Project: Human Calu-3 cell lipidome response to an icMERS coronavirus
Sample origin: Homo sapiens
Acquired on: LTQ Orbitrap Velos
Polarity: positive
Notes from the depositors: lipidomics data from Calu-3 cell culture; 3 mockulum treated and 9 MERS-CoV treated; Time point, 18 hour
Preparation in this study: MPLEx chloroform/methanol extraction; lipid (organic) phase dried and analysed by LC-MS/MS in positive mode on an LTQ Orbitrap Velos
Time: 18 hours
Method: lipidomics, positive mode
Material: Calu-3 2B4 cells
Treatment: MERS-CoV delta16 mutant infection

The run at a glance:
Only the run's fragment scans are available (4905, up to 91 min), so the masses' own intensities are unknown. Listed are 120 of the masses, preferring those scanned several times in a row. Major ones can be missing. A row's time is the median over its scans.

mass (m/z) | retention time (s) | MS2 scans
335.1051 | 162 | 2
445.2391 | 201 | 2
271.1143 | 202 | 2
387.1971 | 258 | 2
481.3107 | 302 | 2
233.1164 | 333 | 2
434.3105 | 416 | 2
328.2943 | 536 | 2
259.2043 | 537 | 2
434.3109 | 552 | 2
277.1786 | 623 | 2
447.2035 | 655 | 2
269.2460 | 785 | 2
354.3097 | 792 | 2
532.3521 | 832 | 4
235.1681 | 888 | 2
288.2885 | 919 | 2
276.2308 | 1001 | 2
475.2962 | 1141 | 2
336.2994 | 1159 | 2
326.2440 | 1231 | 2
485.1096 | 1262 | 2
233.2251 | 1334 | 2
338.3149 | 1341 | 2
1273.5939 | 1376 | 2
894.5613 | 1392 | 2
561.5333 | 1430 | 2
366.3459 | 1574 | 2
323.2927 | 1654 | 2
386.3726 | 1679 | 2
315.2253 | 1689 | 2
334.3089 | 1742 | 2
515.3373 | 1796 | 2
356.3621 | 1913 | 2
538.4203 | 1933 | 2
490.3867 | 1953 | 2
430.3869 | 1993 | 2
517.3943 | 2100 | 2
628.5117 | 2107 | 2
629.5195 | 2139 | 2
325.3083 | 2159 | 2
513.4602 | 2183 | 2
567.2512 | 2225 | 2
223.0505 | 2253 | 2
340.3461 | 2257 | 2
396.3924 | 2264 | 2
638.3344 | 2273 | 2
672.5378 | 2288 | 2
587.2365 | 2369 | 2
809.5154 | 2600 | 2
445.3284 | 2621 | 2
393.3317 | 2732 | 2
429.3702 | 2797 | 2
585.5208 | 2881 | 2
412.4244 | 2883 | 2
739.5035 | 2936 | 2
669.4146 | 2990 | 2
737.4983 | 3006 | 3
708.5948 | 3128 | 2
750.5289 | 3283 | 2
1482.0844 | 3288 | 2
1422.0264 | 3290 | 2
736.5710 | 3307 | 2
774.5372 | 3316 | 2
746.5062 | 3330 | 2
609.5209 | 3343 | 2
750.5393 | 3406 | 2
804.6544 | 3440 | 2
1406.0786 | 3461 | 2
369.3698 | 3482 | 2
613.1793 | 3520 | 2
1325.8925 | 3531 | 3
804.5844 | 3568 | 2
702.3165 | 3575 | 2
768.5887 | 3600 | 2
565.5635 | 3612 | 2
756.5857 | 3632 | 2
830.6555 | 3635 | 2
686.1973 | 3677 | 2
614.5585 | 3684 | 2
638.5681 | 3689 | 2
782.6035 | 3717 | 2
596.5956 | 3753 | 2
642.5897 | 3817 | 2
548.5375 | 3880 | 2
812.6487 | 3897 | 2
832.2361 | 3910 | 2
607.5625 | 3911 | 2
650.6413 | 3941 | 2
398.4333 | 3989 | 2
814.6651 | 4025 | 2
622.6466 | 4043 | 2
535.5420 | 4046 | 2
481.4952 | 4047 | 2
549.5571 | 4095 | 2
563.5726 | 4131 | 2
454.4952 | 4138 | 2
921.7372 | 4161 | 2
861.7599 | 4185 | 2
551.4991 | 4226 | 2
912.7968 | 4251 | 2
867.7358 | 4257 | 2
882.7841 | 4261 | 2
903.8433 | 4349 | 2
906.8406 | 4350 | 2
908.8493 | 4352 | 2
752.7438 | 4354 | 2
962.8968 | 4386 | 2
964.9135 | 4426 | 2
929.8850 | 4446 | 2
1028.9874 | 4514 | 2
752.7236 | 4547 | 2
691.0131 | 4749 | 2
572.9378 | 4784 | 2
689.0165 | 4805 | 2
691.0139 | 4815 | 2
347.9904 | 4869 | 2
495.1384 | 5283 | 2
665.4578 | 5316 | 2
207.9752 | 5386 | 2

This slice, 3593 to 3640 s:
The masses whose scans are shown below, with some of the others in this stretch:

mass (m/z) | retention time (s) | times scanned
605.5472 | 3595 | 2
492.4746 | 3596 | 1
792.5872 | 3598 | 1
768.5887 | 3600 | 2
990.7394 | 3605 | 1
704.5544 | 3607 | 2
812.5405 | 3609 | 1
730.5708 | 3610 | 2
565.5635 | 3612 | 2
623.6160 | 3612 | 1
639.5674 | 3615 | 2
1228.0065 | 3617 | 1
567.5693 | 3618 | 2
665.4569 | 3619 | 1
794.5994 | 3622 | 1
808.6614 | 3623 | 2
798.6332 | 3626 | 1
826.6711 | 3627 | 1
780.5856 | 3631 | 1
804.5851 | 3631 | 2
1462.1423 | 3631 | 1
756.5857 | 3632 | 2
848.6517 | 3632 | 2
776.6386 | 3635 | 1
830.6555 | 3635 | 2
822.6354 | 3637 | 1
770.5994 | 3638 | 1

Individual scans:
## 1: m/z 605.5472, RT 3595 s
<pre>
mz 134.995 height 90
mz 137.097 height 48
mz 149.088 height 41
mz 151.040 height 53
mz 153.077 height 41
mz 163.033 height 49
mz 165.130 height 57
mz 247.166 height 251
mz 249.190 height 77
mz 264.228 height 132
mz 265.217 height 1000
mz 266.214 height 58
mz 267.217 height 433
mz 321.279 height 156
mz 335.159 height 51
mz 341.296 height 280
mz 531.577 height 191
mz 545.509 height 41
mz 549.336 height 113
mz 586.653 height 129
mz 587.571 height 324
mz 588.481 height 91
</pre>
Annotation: Best ion formula, uncertain: C39H73O4+.

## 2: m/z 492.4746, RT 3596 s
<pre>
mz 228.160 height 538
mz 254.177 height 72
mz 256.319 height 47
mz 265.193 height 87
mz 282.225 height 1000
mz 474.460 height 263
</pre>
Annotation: Composition C32H62NO2+; not identified further. A better scan would help confirm this. Some main peaks are unassigned, so the spectrum may be mixed.

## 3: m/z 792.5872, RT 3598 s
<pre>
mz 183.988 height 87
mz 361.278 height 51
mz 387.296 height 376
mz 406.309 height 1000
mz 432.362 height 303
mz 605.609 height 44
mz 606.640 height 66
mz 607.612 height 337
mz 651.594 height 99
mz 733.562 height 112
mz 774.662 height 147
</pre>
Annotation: Tentatively the lipid PC 38:4 (C46H84NO8P, [M+H-H2O]+). A better scan would help confirm this. Confidence 0.66.

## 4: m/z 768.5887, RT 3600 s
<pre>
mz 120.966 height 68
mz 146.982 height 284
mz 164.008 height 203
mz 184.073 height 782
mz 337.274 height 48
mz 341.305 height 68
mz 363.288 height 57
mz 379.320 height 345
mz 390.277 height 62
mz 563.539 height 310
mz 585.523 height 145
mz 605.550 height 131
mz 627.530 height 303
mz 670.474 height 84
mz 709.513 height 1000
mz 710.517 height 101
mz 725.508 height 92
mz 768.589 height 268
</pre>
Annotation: Tentatively the lipid PC 36:2 (C44H84NO8P, [M+H-H2O]+). A better scan would help confirm this. Confidence 0.65.
Peak assignments: 768.589 C44H83NO7P+ (precursor); 709.513 C41H74O7P+ (C3H9N lost); 605.550 C39H73O4+ (C5H10NO3P lost); 585.523 C39H69O3+ (C5H14NO4P lost); 563.539 C37H71O3+; 379.320 C24H43O3+; 363.288 C23H39O3+; 341.305 C21H41O3+; 337.274 C21H37O3+; 184.073 C5H15NO4P+

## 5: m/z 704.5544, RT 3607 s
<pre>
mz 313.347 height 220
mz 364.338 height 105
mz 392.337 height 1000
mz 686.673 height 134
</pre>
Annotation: Composition C39H79NO7P+; not identified further. A better scan would help confirm this.

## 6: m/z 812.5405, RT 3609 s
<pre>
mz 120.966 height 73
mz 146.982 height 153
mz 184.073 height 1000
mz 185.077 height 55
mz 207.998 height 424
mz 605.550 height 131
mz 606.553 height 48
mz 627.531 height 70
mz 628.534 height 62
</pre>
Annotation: Probably PS 38:4, C44H78NO10P, as [M+H]+. Confidence 0.90.
Peak assignments: 627.531 C41H71O4+ (C3H8NO6P lost); 605.550 C39H73O4+; 184.073 C5H15NO4P+

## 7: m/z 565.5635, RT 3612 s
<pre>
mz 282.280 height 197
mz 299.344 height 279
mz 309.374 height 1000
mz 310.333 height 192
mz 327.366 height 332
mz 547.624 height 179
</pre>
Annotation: Composition C36H73N2O2+; not identified further. A better scan would help confirm this. Some main peaks are unassigned, so the spectrum may be mixed.

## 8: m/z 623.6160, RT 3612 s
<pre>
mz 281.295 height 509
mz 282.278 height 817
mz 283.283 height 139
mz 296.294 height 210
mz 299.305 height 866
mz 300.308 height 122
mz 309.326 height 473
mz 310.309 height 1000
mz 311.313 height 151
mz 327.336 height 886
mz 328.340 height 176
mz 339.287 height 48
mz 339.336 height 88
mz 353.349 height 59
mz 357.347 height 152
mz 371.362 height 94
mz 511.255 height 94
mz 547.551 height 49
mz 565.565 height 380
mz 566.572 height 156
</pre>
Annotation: Best ion formula, uncertain: C38H79N4O2+. A better scan would help confirm this. Confidence 0.72.
Possible structures for C38H78N4O2 [M+H]+ (probability): CCCCCCCCCCCCCCCC(=O)NCCNCCNCCNC(=O)CCCCCCCCCCCCCCC 0.27; other 0.73
Peak assignments: 565.565 C36H73N2O2+ (C2H6N2 lost); 371.362 C22H47N2O2+; 357.347 C21H45N2O2+; 339.336 C21H43N2O+; 327.336 C20H43N2O+; 310.309 C20H40NO+; 309.326 C20H41N2+; 299.305 C18H39N2O+; 296.294 C19H38NO+; 282.278 C18H36NO+; 281.295 C18H37N2+

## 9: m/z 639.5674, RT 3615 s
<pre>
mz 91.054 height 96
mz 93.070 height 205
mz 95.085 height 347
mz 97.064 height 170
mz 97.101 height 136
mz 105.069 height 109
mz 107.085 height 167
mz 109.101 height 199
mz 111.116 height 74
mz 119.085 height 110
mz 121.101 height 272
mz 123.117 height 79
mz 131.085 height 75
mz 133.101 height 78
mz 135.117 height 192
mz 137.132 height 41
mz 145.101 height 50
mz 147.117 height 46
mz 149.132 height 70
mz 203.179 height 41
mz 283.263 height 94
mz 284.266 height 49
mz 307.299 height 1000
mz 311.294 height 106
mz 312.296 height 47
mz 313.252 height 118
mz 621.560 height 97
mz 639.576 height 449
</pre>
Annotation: Best ion formula, uncertain: C43H75O3+.
Peak assignments: 639.576 C43H75O3+ (precursor); 621.560 C43H73O2+ (H2O lost); 313.252 C22H33O+; 311.294 C20H39O2+; 307.299 C21H39O+; 283.263 C18H35O2+; 203.179 C15H23+; 149.132 C11H17+; 147.117 C11H15+; 145.101 C11H13+; 137.132 C10H17+; 135.117 C10H15+; 133.101 C10H13+; 131.085 C10H11+; 123.117 C9H15+; 121.101 C9H13+; 119.085 C9H11+; 111.116 C8H15+; 109.101 C8H13+; 107.085 C8H11+; 105.069 C8H9+; 97.101 C7H13+; 97.064 C6H9O+; 95.085 C7H11+; 93.070 C7H9+; 91.054 C7H7+

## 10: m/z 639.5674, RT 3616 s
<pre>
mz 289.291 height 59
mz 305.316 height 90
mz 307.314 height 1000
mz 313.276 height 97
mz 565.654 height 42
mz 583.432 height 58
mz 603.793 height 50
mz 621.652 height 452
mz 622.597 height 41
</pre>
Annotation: Best ion formula, uncertain: C43H75O3+. A better scan would help confirm this. Some main peaks are unassigned, so the spectrum may be mixed.

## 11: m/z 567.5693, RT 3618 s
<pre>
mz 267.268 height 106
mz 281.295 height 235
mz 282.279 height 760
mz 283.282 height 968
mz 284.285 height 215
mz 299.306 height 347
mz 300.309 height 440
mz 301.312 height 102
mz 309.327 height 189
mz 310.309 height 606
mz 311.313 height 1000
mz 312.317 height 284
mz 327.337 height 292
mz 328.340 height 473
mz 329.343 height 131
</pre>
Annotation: Composition C36H73N2O2+; not identified further. The selected precursor is its M+2 isotope peak.

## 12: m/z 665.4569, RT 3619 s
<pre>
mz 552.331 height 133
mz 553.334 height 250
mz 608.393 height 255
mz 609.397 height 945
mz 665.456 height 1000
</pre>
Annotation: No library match. Tentative formulas, best first: C38H65O9+ 0.24. Losses from the precursor: C4H8 to 609.397.

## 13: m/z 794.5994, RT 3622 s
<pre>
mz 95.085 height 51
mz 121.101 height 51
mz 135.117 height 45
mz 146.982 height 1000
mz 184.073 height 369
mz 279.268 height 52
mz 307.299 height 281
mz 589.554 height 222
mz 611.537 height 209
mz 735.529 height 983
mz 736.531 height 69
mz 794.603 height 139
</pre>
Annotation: Tentatively the lipid PC O-36:2 (C44H86NO7P, [M+Na]+). Confidence 0.66.
Peak assignments: 794.603 C44H86NNaO7P+ (precursor); 735.529 C41H77NaO7P+ (C3H9N lost); 307.299 C21H39O+; 279.268 C19H35O+; 146.982 C2H5NaO4P+; 135.117 C10H15+; 121.101 C9H13+; 95.085 C7H11+

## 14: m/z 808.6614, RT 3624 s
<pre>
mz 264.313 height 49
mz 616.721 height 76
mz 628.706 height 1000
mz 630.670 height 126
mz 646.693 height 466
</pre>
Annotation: Composition C48H90NO8+; not identified further. A better scan would help confirm this. Some main peaks are unassigned, so the spectrum may be mixed.

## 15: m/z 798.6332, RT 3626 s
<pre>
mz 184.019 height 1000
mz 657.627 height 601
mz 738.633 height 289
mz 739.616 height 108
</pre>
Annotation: Best ion formula, uncertain: C46H89NO7P+. A better scan would help confirm this. Some main peaks are unassigned, so the spectrum may be mixed.

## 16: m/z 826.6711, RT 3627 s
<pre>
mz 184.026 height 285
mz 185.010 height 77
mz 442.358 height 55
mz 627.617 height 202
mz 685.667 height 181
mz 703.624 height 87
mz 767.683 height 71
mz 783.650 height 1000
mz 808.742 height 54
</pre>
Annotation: Best ion formula, uncertain: C48H92NO9+. A better scan would help confirm this. Some main peaks are unassigned, so the spectrum may be mixed.

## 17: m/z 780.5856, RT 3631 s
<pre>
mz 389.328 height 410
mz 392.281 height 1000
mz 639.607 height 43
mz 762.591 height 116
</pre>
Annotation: Best ion formula, uncertain: C45H83NO7P+. A better scan would help confirm this.

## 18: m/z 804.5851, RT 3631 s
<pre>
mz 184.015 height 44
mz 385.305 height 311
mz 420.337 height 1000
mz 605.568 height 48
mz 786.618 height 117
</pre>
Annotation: Composition C47H83NO7P+; not identified further. A better scan would help confirm this. Confidence 0.98.
Peak assignments: 184.015 C7H7NO3P+

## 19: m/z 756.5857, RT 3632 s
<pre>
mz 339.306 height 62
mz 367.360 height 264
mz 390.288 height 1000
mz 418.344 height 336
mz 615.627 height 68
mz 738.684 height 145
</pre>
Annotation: Composition C43H83NO7P+; not identified further. A better scan would help confirm this. Confidence 0.97.
Peak assignments: 418.344 C23H49NO3P+

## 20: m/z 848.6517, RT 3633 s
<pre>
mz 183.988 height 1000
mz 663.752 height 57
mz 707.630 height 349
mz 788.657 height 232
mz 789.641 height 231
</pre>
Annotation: Probably HexCer 42:2;O3, C48H91NO9, as [M+Na]+. A better scan would help confirm this. Confidence 0.78.
Peak assignments: 788.657 C45H90NO9+ (C3HNa lost); 707.630 C46H84NaO3+ (C2H7NO6 lost)

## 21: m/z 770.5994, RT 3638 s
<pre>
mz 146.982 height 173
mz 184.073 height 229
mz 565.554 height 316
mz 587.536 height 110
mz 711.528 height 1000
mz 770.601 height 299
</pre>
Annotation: Best ion formula, uncertain: C42H86NNaO7P+. Confidence 0.81. Class: Glycerophospholipids.
Peak assignments: 770.601 C42H86NNaO7P+ (precursor); 711.528 C39H77NaO7P+ (C3H9N lost); 565.554 C37H73O3+; 146.982 C2H5NaO4P+

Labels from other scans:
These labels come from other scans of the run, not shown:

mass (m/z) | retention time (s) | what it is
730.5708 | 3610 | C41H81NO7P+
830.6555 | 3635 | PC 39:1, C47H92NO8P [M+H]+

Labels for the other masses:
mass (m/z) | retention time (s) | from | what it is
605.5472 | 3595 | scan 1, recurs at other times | tentatively C39H73O4+ (perhaps background, or a peak's tail)
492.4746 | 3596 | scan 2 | probably C32H62NO2+ (the spectrum may be mixed)
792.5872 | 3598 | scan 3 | tentatively PC 38:4, C46H84NO8P [M+H-H2O]+
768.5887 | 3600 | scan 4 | tentatively PC 36:2, C44H84NO8P [M+H-H2O]+
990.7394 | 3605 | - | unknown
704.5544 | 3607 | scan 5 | probably C39H79NO7P+
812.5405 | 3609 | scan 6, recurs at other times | likely PS 38:4, C44H78NO10P [M+H]+ (perhaps background, or a peak's tail)
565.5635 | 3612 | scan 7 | probably C36H73N2O2+ (the spectrum may be mixed)
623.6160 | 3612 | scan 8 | tentatively C38H79N4O2+
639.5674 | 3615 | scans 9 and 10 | tentatively C43H75O3+
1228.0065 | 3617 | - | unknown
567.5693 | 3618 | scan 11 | perhaps an isotope peak of C36H73N2O2+
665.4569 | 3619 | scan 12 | unknown
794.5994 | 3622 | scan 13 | tentatively PC O-36:2, C44H86NO7P [M+Na]+
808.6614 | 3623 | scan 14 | probably C48H90NO8+ (the spectrum may be mixed)
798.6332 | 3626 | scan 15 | tentatively C46H89NO7P+ (the spectrum may be mixed)
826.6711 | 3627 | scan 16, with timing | probably [M+H]+ of the molecule that gives 848.6517 (likely HexCer 42:2;O3)
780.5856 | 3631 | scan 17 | tentatively C45H83NO7P+
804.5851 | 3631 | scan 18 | probably C47H83NO7P+
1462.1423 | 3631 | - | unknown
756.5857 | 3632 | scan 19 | probably C43H83NO7P+
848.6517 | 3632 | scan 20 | likely HexCer 42:2;O3, C48H91NO9 [M+Na]+
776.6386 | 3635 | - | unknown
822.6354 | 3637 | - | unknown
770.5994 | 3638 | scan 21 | tentatively C42H86NNaO7P+

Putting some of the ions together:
- At 3632 s, 2 masses probably come from one molecule, likely HexCer 42:2;O3 (C48H91NO9): 848.6517 [M+Na]+ and 826.6711 [M+H]+.